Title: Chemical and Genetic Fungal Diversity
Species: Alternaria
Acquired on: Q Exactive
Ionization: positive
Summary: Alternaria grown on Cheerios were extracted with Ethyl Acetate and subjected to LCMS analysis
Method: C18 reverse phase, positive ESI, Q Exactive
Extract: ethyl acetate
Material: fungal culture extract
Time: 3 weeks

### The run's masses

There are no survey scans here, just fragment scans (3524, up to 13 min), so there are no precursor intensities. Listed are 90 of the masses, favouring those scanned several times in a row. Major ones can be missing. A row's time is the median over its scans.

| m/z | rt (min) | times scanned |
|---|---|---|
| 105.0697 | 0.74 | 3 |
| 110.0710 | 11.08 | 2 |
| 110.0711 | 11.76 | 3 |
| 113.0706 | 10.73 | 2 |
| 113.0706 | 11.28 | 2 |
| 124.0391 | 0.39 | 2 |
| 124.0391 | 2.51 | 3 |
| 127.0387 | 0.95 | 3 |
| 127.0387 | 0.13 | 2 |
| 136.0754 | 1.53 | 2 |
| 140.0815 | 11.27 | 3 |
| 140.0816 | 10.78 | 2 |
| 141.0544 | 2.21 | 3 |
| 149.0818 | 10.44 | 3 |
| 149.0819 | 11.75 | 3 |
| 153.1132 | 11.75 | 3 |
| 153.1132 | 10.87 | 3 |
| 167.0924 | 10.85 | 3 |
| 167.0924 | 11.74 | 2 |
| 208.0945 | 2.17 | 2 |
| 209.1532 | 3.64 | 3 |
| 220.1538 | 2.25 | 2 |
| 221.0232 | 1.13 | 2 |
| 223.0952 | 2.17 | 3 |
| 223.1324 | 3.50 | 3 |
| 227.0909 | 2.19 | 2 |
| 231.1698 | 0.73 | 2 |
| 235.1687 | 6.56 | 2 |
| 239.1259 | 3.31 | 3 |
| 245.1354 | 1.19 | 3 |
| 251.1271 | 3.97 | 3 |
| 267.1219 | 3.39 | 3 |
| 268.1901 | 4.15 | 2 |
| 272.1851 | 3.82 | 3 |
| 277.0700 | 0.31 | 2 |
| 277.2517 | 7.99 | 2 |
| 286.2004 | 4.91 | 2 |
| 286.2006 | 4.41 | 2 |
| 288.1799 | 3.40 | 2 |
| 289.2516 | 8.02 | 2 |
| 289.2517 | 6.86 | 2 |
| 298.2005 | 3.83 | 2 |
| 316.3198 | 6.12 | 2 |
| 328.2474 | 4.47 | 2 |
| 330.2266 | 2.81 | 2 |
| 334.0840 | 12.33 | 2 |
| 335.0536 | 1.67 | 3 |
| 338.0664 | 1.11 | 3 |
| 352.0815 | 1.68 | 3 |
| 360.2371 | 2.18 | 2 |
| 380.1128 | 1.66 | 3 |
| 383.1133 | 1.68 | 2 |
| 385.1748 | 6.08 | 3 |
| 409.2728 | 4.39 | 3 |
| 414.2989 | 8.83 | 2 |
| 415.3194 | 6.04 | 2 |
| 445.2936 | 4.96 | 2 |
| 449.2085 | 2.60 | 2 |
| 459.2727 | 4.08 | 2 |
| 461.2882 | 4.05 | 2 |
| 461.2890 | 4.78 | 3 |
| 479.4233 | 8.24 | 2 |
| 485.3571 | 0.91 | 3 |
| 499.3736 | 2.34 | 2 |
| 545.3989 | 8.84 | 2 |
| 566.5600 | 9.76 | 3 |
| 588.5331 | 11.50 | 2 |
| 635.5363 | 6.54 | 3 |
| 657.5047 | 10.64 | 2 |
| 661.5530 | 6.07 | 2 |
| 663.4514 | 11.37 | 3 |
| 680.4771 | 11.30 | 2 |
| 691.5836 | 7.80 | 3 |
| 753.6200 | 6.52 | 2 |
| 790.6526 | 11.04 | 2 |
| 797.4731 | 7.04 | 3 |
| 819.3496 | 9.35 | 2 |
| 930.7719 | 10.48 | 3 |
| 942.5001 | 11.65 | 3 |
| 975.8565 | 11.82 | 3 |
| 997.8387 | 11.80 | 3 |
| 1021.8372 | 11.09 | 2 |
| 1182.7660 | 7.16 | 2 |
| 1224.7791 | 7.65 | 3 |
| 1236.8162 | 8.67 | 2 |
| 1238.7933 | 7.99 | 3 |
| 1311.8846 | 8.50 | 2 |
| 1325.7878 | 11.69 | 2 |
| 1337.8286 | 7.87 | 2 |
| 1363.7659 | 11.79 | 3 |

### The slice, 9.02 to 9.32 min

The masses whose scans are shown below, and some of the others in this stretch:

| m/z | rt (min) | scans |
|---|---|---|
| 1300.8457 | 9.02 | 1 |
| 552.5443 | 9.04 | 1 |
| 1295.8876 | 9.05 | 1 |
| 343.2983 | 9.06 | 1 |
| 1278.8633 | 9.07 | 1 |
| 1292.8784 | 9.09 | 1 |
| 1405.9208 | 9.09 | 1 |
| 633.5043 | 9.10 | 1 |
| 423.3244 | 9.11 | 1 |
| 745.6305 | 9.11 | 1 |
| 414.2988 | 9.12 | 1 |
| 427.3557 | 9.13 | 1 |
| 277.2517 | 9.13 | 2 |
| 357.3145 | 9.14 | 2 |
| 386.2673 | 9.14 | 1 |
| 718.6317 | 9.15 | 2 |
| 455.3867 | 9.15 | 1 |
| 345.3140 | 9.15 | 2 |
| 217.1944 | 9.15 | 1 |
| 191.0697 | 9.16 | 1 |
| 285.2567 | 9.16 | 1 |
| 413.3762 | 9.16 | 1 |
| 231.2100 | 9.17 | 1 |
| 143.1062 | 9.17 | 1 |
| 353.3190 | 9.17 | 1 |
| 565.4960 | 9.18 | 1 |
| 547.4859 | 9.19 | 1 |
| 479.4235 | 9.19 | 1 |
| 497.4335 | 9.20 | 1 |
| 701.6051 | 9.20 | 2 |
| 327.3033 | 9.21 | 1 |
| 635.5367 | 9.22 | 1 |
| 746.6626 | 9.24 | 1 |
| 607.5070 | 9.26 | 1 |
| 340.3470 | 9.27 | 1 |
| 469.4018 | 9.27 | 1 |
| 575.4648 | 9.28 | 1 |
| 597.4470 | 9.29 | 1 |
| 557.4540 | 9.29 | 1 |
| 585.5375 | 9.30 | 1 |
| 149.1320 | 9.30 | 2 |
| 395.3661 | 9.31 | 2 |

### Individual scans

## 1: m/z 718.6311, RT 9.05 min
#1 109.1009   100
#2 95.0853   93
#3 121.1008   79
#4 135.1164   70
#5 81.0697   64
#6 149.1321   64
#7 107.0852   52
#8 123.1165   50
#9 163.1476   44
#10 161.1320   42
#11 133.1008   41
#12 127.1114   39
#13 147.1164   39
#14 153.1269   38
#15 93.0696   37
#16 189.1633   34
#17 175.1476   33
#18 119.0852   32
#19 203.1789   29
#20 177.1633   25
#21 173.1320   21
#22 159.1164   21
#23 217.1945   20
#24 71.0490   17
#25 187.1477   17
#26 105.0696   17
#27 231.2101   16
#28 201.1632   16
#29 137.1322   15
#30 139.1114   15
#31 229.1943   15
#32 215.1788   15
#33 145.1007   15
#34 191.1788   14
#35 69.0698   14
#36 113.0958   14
Formula candidates: C45H84NO5+ 0.84. If right, neutral C45H80O5, [M+NH4]+. Under C45H84NO5+: peaks explained: 231.2101 C17H27+, 229.1943 C17H25+, 217.1945 C16H25+, 215.1788 C16H23+, 203.1789 C15H23+, 201.1632 C15H21+, 191.1788 C14H23+, 189.1633 C14H21+, 187.1477 C14H19+, 177.1633 C13H21+, 175.1476 C13H19+, 173.1320 C13H17+, 163.1476 C12H19+, 161.1320 C12H17+, 159.1164 C12H15+, 153.1269 C10H17O+, 149.1321 C11H17+, 147.1164 C11H15+, 145.1007 C11H13+, 139.1114 C9H15O+, 137.1322 C10H17+, 135.1164 C10H15+, 133.1008 C10H13+, 127.1114 C8H15O+, 119.0852 C9H11+, 113.0958 C7H13O+, 109.1009 C8H13+, 107.0852 C8H11+, 105.0696 C8H9+, 95.0853 C7H11+, 93.0696 C7H9+, 81.0697 C6H9+, 71.0490 C4H7O+, 69.0698 C5H9+.

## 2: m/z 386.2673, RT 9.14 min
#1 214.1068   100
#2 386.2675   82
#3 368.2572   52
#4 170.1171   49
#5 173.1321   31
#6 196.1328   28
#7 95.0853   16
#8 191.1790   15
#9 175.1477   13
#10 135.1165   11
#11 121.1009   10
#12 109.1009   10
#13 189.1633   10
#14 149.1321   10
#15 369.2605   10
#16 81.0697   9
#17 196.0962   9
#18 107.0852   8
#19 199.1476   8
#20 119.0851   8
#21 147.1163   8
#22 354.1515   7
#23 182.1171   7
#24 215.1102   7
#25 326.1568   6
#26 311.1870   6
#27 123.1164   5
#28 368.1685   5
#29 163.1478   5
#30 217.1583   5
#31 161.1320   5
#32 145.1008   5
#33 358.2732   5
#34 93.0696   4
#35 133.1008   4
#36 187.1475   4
Ion C24H36NO3+, likely [M+H]+ of C24H35NO3; structure open.
Peak assignments:
  81.0697 C6H9+
  93.0696 C7H9+
  95.0853 C7H11+
  107.0852 C8H11+
  109.1009 C8H13+
  119.0851 C9H11+
  133.1008 C10H13+
  135.1165 C10H15+
  145.1008 C11H13+
  147.1163 C11H15+
  149.1321 C11H17+
  161.1320 C12H17+
  163.1478 C12H19+
  170.1171 C9H16NO2+
  173.1321 C13H17+
  175.1477 C13H19+
  182.1171 C10H16NO2+
  189.1633 C14H21+
  191.1790 C14H23+
  196.0962 C10H14NO3+
  196.1328 C11H18NO2+
  199.1476 C15H19+
  217.1583 C15H21O+
  358.2732 C23H36NO2+ (loss of CO)
  368.2572 C24H34NO2+ (loss of H2O)
  386.2675 C24H36NO3+ (precursor)

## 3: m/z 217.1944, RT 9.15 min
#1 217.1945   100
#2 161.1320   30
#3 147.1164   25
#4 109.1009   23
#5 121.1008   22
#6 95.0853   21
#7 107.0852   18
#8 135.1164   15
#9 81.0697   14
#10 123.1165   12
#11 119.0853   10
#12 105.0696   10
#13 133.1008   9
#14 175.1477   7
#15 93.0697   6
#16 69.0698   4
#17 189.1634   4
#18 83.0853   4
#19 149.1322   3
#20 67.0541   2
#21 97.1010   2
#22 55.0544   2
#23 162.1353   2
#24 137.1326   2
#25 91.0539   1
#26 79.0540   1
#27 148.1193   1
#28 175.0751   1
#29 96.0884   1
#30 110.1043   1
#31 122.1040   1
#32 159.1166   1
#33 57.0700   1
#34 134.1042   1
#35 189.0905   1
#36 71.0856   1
Composition C16H25+; not identified further.
Peak assignments:
  55.0544 C4H7+
  67.0541 C5H7+
  69.0698 C5H9+
  79.0540 C6H7+
  81.0697 C6H9+
  83.0853 C6H11+
  91.0539 C7H7+
  93.0697 C7H9+
  95.0853 C7H11+
  97.1010 C7H13+
  105.0696 C8H9+
  107.0852 C8H11+
  109.1009 C8H13+
  119.0853 C9H11+ (loss of C7H14)
  133.1008 C10H13+ (loss of C6H12)
  135.1164 C10H15+ (loss of C6H10)
  137.1326 C10H17+ (loss of C6H8)
  147.1164 C11H15+ (loss of C5H10)
  149.1322 C11H17+ (loss of C5H8)
  161.1320 C12H17+ (loss of C4H8)
  175.1477 C13H19+ (loss of C3H6)
  189.1634 C14H21+ (loss of C2H4)
  217.1945 C16H25+ (precursor)

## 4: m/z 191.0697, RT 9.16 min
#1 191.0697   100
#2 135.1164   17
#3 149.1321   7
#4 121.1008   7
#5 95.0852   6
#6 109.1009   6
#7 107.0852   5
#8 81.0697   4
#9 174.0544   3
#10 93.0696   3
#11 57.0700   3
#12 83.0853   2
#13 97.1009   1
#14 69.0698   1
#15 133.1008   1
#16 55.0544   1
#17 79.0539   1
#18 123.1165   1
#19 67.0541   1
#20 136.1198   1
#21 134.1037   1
Composition C11H11O3+; not identified further. Possibly formed in the source.

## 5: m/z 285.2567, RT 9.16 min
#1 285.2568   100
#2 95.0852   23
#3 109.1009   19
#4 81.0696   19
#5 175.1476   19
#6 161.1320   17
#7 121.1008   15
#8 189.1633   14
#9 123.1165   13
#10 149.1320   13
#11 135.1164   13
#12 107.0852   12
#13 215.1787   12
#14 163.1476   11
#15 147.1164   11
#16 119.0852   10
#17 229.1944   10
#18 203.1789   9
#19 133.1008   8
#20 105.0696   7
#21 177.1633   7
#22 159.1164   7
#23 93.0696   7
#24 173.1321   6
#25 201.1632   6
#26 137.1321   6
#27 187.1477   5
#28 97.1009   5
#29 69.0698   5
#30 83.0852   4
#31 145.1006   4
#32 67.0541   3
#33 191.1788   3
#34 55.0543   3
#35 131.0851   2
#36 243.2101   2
Composition C21H33+; not identified further. Class: Steroids and steroid derivatives.
Peak assignments:
  55.0543 C4H7+
  67.0541 C5H7+
  69.0698 C5H9+
  81.0696 C6H9+
  83.0852 C6H11+
  93.0696 C7H9+
  95.0852 C7H11+
  97.1009 C7H13+
  105.0696 C8H9+
  107.0852 C8H11+
  109.1009 C8H13+
  119.0852 C9H11+
  131.0851 C10H11+
  133.1008 C10H13+
  135.1164 C10H15+
  137.1321 C10H17+
  145.1006 C11H13+
  147.1164 C11H15+
  149.1320 C11H17+
  159.1164 C12H15+
  161.1320 C12H17+
  163.1476 C12H19+
  173.1321 C13H17+
  175.1476 C13H19+
  177.1633 C13H21+
  187.1477 C14H19+ (loss of C7H14)
  189.1633 C14H21+ (loss of C7H12)
  191.1788 C14H23+ (loss of C7H10)
  201.1632 C15H21+ (loss of C6H12)
  203.1789 C15H23+ (loss of C6H10)
  215.1787 C16H23+ (loss of C5H10)
  229.1944 C17H25+ (loss of C4H8)
  243.2101 C18H27+ (loss of C3H6)
  285.2568 C21H33+ (precursor)
Chance of each structure:
  pregnanediol, CC(O)C1CCC2C3CCC4CC(O)CCC4(C)C3CCC12C as [M+H-2H2O]+: 0.23
  5alpha-pregnene-3beta-ol, C=CC1CCC2C3CCC4CC(O)CCC4(C)C3CCC12C as [M+H-H2O]+: 0.04
  not listed: 0.73

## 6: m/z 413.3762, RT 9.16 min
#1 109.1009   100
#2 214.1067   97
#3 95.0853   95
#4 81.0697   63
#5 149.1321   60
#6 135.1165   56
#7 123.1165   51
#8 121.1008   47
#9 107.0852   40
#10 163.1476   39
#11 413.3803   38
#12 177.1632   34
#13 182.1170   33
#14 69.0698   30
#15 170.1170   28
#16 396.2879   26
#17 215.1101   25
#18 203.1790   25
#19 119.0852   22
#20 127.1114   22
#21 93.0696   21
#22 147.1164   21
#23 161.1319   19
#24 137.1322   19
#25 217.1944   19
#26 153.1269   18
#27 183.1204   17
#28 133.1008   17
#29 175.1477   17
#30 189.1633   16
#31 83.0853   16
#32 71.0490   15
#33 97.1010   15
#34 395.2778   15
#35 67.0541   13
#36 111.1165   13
Ion C29H49O+, likely [M+H]+ of C29H48O; structure open.
Peak assignments:
  67.0541 C5H7+
  69.0698 C5H9+
  71.0490 C4H7O+
  81.0697 C6H9+
  83.0853 C6H11+
  93.0696 C7H9+
  95.0853 C7H11+
  97.1010 C7H13+
  107.0852 C8H11+
  109.1009 C8H13+
  111.1165 C8H15+
  119.0852 C9H11+
  127.1114 C8H15O+
  133.1008 C10H13+
  135.1165 C10H15+
  137.1322 C10H17+
  147.1164 C11H15+
  149.1321 C11H17+
  153.1269 C10H17O+
  161.1319 C12H17+
  163.1476 C12H19+
  175.1477 C13H19+
  177.1632 C13H21+
  189.1633 C14H21+
  203.1790 C15H23+
  217.1944 C16H25+
  413.3803 C29H49O+ (precursor)

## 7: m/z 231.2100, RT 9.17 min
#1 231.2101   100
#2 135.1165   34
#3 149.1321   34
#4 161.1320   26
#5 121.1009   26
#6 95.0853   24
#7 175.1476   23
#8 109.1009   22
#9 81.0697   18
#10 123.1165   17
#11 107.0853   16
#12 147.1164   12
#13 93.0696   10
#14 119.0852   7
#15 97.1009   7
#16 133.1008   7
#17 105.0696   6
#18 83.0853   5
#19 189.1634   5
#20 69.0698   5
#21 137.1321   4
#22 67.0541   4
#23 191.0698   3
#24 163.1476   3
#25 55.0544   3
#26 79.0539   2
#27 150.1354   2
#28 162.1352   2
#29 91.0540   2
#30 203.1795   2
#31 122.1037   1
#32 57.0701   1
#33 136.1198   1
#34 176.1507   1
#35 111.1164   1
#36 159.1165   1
Composition C17H27+; not identified further.
Peak assignments:
  55.0544 C4H7+
  67.0541 C5H7+
  69.0698 C5H9+
  79.0539 C6H7+
  81.0697 C6H9+
  83.0853 C6H11+
  91.0540 C7H7+
  93.0696 C7H9+
  95.0853 C7H11+
  97.1009 C7H13+
  105.0696 C8H9+
  107.0853 C8H11+
  109.1009 C8H13+
  119.0852 C9H11+
  133.1008 C10H13+ (loss of C7H14)
  135.1165 C10H15+ (loss of C7H12)
  137.1321 C10H17+ (loss of C7H10)
  147.1164 C11H15+ (loss of C6H12)
  149.1321 C11H17+ (loss of C6H10)
  161.1320 C12H17+ (loss of C5H10)
  163.1476 C12H19+ (loss of C5H8)
  175.1476 C13H19+ (loss of C4H8)
  189.1634 C14H21+ (loss of C3H6)
  203.1795 C15H23+ (loss of C2H4)
  231.2101 C17H27+ (precursor)

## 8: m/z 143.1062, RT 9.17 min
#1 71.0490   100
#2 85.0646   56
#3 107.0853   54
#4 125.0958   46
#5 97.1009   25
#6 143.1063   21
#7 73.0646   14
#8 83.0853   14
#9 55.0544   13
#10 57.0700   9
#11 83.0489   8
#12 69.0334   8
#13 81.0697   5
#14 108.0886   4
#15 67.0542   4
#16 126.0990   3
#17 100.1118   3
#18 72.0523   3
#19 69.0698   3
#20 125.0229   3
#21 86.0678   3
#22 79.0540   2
Ion C8H15O2+, likely [M+H]+ of C8H14O2; structure open.
Peak assignments:
  55.0544 C4H7+ (loss of C4H8O2)
  57.0700 C4H9+ (loss of C4H6O2)
  67.0542 C5H7+ (loss of C3H8O2)
  69.0334 C4H5O+ (loss of C4H10O)
  71.0490 C4H7O+ (loss of C4H8O)
  73.0646 C4H9O+ (loss of C4H6O)
  81.0697 C6H9+ (loss of C2H6O2)
  83.0489 C5H7O+ (loss of C3H8O)
  83.0853 C6H11+ (loss of C2H4O2)
  85.0646 C5H9O+ (loss of C3H6O)
  97.1009 C7H13+ (loss of CH2O2)
  107.0853 C8H11+ (loss of 2 H2O)
  125.0958 C8H13O+ (loss of H2O)
  143.1063 C8H15O2+ (precursor)

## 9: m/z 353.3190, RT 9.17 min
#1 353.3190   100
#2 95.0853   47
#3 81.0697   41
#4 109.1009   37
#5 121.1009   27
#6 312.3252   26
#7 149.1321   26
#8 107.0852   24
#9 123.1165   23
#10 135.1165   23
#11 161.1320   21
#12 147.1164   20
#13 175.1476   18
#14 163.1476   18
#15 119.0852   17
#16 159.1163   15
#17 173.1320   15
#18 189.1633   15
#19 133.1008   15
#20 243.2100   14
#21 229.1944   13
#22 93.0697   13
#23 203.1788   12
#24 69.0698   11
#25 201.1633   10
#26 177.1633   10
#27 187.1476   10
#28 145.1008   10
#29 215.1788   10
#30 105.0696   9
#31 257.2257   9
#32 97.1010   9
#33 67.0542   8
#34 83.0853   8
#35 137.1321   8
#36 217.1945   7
Tentative composition C26H41+.
Peak assignments:
  67.0542 C5H7+
  69.0698 C5H9+
  81.0697 C6H9+
  83.0853 C6H11+
  93.0697 C7H9+
  95.0853 C7H11+
  97.1010 C7H13+
  105.0696 C8H9+
  107.0852 C8H11+
  109.1009 C8H13+
  119.0852 C9H11+
  133.1008 C10H13+
  135.1165 C10H15+
  137.1321 C10H17+
  145.1008 C11H13+
  147.1164 C11H15+
  149.1321 C11H17+
  159.1163 C12H15+
  161.1320 C12H17+
  163.1476 C12H19+
  173.1320 C13H17+
  175.1476 C13H19+
  177.1633 C13H21+
  187.1476 C14H19+
  189.1633 C14H21+
  201.1633 C15H21+
  203.1788 C15H23+
  215.1788 C16H23+
  217.1945 C16H25+
  229.1944 C17H25+
  243.2100 C18H27+
  257.2257 C19H29+ (loss of C7H12)
  353.3190 C26H41+ (precursor)

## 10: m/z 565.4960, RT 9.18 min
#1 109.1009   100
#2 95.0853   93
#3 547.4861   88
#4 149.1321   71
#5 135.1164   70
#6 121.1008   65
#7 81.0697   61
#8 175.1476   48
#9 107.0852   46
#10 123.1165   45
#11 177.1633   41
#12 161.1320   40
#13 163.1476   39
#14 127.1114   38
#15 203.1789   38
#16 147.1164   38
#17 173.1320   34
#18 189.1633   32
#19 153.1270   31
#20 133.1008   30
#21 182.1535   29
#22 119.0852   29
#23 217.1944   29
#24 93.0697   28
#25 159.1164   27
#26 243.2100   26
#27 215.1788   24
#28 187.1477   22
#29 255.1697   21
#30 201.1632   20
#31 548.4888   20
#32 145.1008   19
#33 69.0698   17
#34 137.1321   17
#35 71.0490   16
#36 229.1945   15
Precursor ion composition C39H65O2+; no structure assigned.
Peak assignments:
  69.0698 C5H9+
  71.0490 C4H7O+
  81.0697 C6H9+
  93.0697 C7H9+
  95.0853 C7H11+
  107.0852 C8H11+
  109.1009 C8H13+
  119.0852 C9H11+
  127.1114 C8H15O+
  133.1008 C10H13+
  135.1164 C10H15+
  137.1321 C10H17+
  145.1008 C11H13+
  147.1164 C11H15+
  149.1321 C11H17+
  153.1270 C10H17O+
  159.1164 C12H15+
  161.1320 C12H17+
  163.1476 C12H19+
  173.1320 C13H17+
  175.1476 C13H19+
  177.1633 C13H21+
  187.1477 C14H19+
  189.1633 C14H21+
  201.1632 C15H21+
  203.1789 C15H23+
  215.1788 C16H23+
  217.1944 C16H25+
  229.1945 C17H25+
  243.2100 C18H27+
  547.4861 C39H63O+ (loss of H2O)

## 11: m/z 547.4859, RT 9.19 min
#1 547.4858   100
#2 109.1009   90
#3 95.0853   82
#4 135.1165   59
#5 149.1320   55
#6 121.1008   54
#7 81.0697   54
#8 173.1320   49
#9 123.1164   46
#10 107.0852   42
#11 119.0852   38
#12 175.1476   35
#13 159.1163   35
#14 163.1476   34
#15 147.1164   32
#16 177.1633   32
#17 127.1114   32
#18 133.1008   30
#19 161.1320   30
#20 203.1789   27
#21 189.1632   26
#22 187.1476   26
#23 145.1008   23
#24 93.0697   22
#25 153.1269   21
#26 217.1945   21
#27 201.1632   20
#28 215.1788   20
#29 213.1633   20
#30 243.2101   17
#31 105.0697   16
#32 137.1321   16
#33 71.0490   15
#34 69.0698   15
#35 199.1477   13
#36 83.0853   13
Formula candidates: C39H63O+ 0.89. Under C39H63O+: assigned ions: 243.2101 C18H27+, 217.1945 C16H25+, 215.1788 C16H23+, 213.1633 C16H21+, 203.1789 C15H23+, 201.1632 C15H21+, 199.1477 C15H19+, 189.1632 C14H21+, 187.1476 C14H19+, 177.1633 C13H21+, 175.1476 C13H19+, 173.1320 C13H17+, 163.1476 C12H19+, 161.1320 C12H17+, 159.1163 C12H15+, 153.1269 C10H17O+, 149.1320 C11H17+, 147.1164 C11H15+, 145.1008 C11H13+, 137.1321 C10H17+, 135.1165 C10H15+, 133.1008 C10H13+, 127.1114 C8H15O+, 119.0852 C9H11+, 109.1009 C8H13+, 107.0852 C8H11+, 105.0697 C8H9+, 95.0853 C7H11+, 93.0697 C7H9+, 83.0853 C6H11+, 81.0697 C6H9+, 71.0490 C4H7O+, 69.0698 C5H9+.

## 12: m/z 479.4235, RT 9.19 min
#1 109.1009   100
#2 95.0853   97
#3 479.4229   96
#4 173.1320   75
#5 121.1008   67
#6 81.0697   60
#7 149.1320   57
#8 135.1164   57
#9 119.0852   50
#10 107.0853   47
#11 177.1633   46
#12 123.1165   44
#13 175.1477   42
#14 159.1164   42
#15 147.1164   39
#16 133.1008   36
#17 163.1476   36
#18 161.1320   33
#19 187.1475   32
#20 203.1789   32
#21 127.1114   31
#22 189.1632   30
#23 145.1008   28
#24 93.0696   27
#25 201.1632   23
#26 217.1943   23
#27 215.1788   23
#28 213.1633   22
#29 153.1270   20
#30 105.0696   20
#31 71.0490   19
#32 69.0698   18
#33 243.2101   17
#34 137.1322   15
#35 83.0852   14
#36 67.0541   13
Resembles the [M+H-2H2O]+ spectrum of Protopanaxadiol (CC(C)=CCCC(C)(O)C1CCC2(C)C1C(O)CC1C3(C)CCC(O)C(C)(C)C3CCC12C, m/z 425.3778); the precursor differs by +C4H6. That gives C34H55O+. The scaffold is a hypothesis.
Peak assignments:
  67.0541 C5H7+
  69.0698 C5H9+
  81.0697 C6H9+
  83.0852 C6H11+
  93.0696 C7H9+
  95.0853 C7H11+
  105.0696 C8H9+
  107.0853 C8H11+
  109.1009 C8H13+
  119.0852 C9H11+
  133.1008 C10H13+
  135.1164 C10H15+
  137.1322 C10H17+
  145.1008 C11H13+
  147.1164 C11H15+
  149.1320 C11H17+
  159.1164 C12H15+
  161.1320 C12H17+
  163.1476 C12H19+
  173.1320 C13H17+
  175.1477 C13H19+
  177.1633 C13H21+
  187.1475 C14H19+
  189.1632 C14H21+
  201.1632 C15H21+
  203.1789 C15H23+
  213.1633 C16H21+
  215.1788 C16H23+
  217.1943 C16H25+
  243.2101 C18H27+
  479.4229 C34H55O+ (precursor)

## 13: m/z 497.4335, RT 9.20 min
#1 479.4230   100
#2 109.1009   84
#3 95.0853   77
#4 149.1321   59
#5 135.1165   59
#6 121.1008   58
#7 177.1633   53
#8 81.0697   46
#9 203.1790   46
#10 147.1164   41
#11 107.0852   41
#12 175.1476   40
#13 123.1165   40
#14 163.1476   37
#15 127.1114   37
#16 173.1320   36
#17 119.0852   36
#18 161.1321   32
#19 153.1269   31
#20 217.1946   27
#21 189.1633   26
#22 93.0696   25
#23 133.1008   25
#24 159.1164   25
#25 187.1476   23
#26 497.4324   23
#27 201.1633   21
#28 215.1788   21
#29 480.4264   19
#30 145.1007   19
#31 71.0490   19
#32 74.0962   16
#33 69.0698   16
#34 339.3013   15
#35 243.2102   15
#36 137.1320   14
Composition C34H57O2+; not identified further.
Peak assignments:
  69.0698 C5H9+
  71.0490 C4H7O+
  81.0697 C6H9+
  93.0696 C7H9+
  95.0853 C7H11+
  107.0852 C8H11+
  109.1009 C8H13+
  119.0852 C9H11+
  127.1114 C8H15O+
  133.1008 C10H13+
  135.1165 C10H15+
  137.1320 C10H17+
  145.1007 C11H13+
  147.1164 C11H15+
  149.1321 C11H17+
  153.1269 C10H17O+
  159.1164 C12H15+
  161.1321 C12H17+
  163.1476 C12H19+
  173.1320 C13H17+
  175.1476 C13H19+
  177.1633 C13H21+
  187.1476 C14H19+
  189.1633 C14H21+
  201.1633 C15H21+
  203.1790 C15H23+
  215.1788 C16H23+
  217.1946 C16H25+
  243.2102 C18H27+
  479.4230 C34H55O+ (loss of H2O)
  497.4324 C34H57O2+ (precursor)

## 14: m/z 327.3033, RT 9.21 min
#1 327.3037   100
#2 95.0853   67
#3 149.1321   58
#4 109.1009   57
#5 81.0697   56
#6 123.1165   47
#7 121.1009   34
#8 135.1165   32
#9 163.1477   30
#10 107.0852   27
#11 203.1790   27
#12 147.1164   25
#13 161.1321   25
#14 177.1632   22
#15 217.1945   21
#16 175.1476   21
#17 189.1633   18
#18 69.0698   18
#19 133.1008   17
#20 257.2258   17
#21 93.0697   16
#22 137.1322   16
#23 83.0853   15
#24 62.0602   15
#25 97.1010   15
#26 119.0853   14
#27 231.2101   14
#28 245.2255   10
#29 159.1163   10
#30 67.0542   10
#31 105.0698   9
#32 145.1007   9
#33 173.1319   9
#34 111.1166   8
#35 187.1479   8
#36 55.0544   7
Composition C24H39+; not identified further.
Peak assignments:
  55.0544 C4H7+
  67.0542 C5H7+
  69.0698 C5H9+
  81.0697 C6H9+
  83.0853 C6H11+
  93.0697 C7H9+
  95.0853 C7H11+
  97.1010 C7H13+
  105.0698 C8H9+
  107.0852 C8H11+
  109.1009 C8H13+
  111.1166 C8H15+
  119.0853 C9H11+
  133.1008 C10H13+
  135.1165 C10H15+
  137.1322 C10H17+
  145.1007 C11H13+
  147.1164 C11H15+
  149.1321 C11H17+
  159.1163 C12H15+
  161.1321 C12H17+
  163.1477 C12H19+
  173.1319 C13H17+
  175.1476 C13H19+
  177.1632 C13H21+
  187.1479 C14H19+
  189.1633 C14H21+
  203.1790 C15H23+
  217.1945 C16H25+
  231.2101 C17H27+ (loss of C7H12)
  245.2255 C18H29+ (loss of C6H10)
  257.2258 C19H29+ (loss of C5H10)
  327.3037 C24H39+ (precursor)

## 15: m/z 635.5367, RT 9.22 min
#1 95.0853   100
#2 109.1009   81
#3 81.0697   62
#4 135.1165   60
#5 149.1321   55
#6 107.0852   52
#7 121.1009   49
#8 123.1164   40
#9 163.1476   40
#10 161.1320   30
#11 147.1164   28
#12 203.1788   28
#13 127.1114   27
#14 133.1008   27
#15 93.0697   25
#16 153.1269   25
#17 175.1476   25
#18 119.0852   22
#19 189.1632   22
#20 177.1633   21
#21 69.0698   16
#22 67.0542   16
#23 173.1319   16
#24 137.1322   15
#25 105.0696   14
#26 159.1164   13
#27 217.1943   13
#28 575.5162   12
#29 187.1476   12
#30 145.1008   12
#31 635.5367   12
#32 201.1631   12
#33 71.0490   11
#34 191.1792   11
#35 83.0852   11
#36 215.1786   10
Formula candidates: C43H71O3+ 0.55. If right, neutral C43H70O3, [M+H]+. Under C43H71O3+: fragments: 575.5162 C41H67O+, 217.1943 C16H25+, 215.1786 C16H23+, 203.1788 C15H23+, 201.1631 C15H21+, 191.1792 C14H23+, 189.1632 C14H21+, 187.1476 C14H19+, 177.1633 C13H21+, 175.1476 C13H19+, 173.1319 C13H17+, 163.1476 C12H19+, 161.1320 C12H17+, 159.1164 C12H15+, 153.1269 C10H17O+, 149.1321 C11H17+, 147.1164 C11H15+, 145.1008 C11H13+, 137.1322 C10H17+, 135.1165 C10H15+, 133.1008 C10H13+, 127.1114 C8H15O+, 119.0852 C9H11+, 109.1009 C8H13+, 107.0852 C8H11+, 105.0696 C8H9+, 95.0853 C7H11+, 93.0697 C7H9+, 83.0852 C6H11+, 81.0697 C6H9+, 71.0490 C4H7O+, 69.0698 C5H9+, 67.0542 C5H7+. Precursor loses C2H4O2 to 575.5162.

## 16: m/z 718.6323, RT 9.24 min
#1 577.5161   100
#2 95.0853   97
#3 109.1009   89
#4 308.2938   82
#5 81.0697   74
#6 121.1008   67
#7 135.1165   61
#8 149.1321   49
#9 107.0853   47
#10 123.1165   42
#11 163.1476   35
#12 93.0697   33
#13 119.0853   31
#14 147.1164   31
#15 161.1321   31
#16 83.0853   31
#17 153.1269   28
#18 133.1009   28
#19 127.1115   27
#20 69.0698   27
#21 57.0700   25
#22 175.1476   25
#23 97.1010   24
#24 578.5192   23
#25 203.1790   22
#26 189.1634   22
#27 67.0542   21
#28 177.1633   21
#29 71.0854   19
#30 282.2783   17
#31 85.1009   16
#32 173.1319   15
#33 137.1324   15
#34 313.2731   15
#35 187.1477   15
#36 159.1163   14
Formula only (level 4): ion C45H84NO5+; adduct uncertain.
Peak assignments:
  57.0700 C4H9+
  67.0542 C5H7+
  69.0698 C5H9+
  71.0854 C5H11+
  81.0697 C6H9+
  83.0853 C6H11+
  85.1009 C6H13+
  93.0697 C7H9+
  95.0853 C7H11+
  97.1010 C7H13+
  107.0853 C8H11+
  109.1009 C8H13+
  119.0853 C9H11+
  127.1115 C8H15O+
  133.1009 C10H13+
  135.1165 C10H15+
  137.1324 C10H17+
  147.1164 C11H15+
  149.1321 C11H17+
  153.1269 C10H17O+
  159.1163 C12H15+
  161.1321 C12H17+
  163.1476 C12H19+
  173.1319 C13H17+
  175.1476 C13H19+
  177.1633 C13H21+
  187.1477 C14H19+
  189.1634 C14H21+
  203.1790 C15H23+
  282.2783 C18H36NO+
  308.2938 C20H38NO+
  313.2731 C19H37O3+
  577.5161 C37H69O4+

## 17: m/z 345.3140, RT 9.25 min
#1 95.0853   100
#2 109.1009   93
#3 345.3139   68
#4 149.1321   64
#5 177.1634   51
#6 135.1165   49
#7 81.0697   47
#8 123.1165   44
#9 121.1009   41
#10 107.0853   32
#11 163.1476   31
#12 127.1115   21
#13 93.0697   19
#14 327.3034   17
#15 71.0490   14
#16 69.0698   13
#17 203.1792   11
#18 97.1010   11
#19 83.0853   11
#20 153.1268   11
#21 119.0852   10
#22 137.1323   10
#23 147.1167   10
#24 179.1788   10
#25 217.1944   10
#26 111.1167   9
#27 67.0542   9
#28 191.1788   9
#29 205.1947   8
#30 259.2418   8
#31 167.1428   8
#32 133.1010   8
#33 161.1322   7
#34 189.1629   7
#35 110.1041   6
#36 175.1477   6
Composition C24H41O+; not identified further.
Peak assignments:
  67.0542 C5H7+
  69.0698 C5H9+
  71.0490 C4H7O+
  81.0697 C6H9+
  83.0853 C6H11+
  93.0697 C7H9+
  95.0853 C7H11+
  97.1010 C7H13+
  107.0853 C8H11+
  109.1009 C8H13+
  111.1167 C8H15+
  119.0852 C9H11+
  127.1115 C8H15O+
  133.1010 C10H13+
  135.1165 C10H15+
  137.1323 C10H17+
  147.1167 C11H15+
  149.1321 C11H17+
  153.1268 C10H17O+
  161.1322 C12H17+
  163.1476 C12H19+
  167.1428 C11H19O+
  175.1477 C13H19+
  177.1634 C13H21+
  179.1788 C13H23+
  189.1629 C14H21+
  191.1788 C14H23+
  203.1792 C15H23+
  205.1947 C15H25+
  217.1944 C16H25+
  259.2418 C19H31+ (loss of C5H10O)
  327.3034 C24H39+ (loss of H2O)
  345.3139 C24H41O+ (precursor)

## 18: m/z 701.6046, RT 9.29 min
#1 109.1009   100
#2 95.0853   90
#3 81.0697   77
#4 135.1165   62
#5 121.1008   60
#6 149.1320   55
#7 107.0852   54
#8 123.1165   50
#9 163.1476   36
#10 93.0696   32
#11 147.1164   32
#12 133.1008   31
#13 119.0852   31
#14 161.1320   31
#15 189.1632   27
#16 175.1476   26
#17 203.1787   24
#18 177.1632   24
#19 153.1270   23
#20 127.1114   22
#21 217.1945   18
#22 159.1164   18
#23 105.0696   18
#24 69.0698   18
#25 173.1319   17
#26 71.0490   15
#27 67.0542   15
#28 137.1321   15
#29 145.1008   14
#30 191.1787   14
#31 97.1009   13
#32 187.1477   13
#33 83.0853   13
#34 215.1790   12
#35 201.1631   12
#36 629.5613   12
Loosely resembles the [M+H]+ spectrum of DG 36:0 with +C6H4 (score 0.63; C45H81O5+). Formula candidates: C45H81O5+ 0.64. If right, neutral C45H80O5, [M+H]+. Under C45H81O5+: assigned ions: 217.1945 C16H25+, 215.1790 C16H23+, 203.1787 C15H23+, 201.1631 C15H21+, 191.1787 C14H23+, 189.1632 C14H21+, 187.1477 C14H19+, 177.1632 C13H21+, 175.1476 C13H19+, 173.1319 C13H17+, 163.1476 C12H19+, 161.1320 C12H17+, 159.1164 C12H15+, 153.1270 C10H17O+, 149.1320 C11H17+, 147.1164 C11H15+, 145.1008 C11H13+, 137.1321 C10H17+, 135.1165 C10H15+, 133.1008 C10H13+, 127.1114 C8H15O+, 119.0852 C9H11+, 109.1009 C8H13+, 107.0852 C8H11+, 105.0696 C8H9+, 97.1009 C7H13+, 95.0853 C7H11+, 93.0696 C7H9+, 83.0853 C6H11+, 81.0697 C6H9+, 71.0490 C4H7O+, 69.0698 C5H9+, 67.0542 C5H7+.

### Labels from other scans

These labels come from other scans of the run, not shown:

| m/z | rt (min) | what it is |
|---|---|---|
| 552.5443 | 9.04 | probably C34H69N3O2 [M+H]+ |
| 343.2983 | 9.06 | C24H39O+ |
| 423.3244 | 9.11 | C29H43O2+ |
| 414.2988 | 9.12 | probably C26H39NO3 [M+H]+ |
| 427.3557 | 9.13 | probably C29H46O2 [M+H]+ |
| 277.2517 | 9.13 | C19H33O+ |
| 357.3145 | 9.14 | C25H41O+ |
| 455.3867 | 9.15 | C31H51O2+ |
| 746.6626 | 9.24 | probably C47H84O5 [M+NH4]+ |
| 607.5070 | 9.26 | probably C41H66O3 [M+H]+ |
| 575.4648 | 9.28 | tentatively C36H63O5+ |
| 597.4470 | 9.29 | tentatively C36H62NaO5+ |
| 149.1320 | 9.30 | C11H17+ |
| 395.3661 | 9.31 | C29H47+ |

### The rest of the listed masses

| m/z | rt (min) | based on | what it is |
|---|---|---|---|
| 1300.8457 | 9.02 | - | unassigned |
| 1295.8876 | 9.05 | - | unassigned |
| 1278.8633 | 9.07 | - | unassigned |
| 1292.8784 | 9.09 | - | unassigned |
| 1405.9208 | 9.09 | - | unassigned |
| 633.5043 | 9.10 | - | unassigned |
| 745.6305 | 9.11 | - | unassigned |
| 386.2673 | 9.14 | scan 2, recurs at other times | probably C24H35NO3 [M+H]+ (perhaps background, or a peak's tail) |
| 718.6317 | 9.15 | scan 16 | C45H84NO5+ |
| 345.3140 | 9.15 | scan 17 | C24H41O+ |
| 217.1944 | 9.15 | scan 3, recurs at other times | C16H25+ (perhaps background, or a peak's tail) |
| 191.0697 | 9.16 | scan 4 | probably C11H11O3+ |
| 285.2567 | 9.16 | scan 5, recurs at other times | C21H33+ (perhaps background, or a peak's tail) |
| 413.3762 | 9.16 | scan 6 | probably C29H48O [M+H]+ |
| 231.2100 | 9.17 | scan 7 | C17H27+ |
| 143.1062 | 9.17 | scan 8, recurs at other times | probably C8H14O2 [M+H]+ (perhaps background, or a peak's tail) |
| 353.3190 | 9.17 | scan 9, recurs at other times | tentatively C26H41+ (perhaps background, or a peak's tail) |
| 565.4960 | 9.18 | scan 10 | C39H65O2+ |
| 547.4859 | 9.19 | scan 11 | unassigned |
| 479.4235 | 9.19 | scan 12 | C34H55O+ |
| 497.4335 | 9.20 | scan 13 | C34H57O2+ |
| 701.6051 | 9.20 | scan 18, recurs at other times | unassigned (perhaps background, or a peak's tail) |
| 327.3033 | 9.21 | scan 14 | C24H39+ |
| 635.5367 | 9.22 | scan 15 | unassigned |
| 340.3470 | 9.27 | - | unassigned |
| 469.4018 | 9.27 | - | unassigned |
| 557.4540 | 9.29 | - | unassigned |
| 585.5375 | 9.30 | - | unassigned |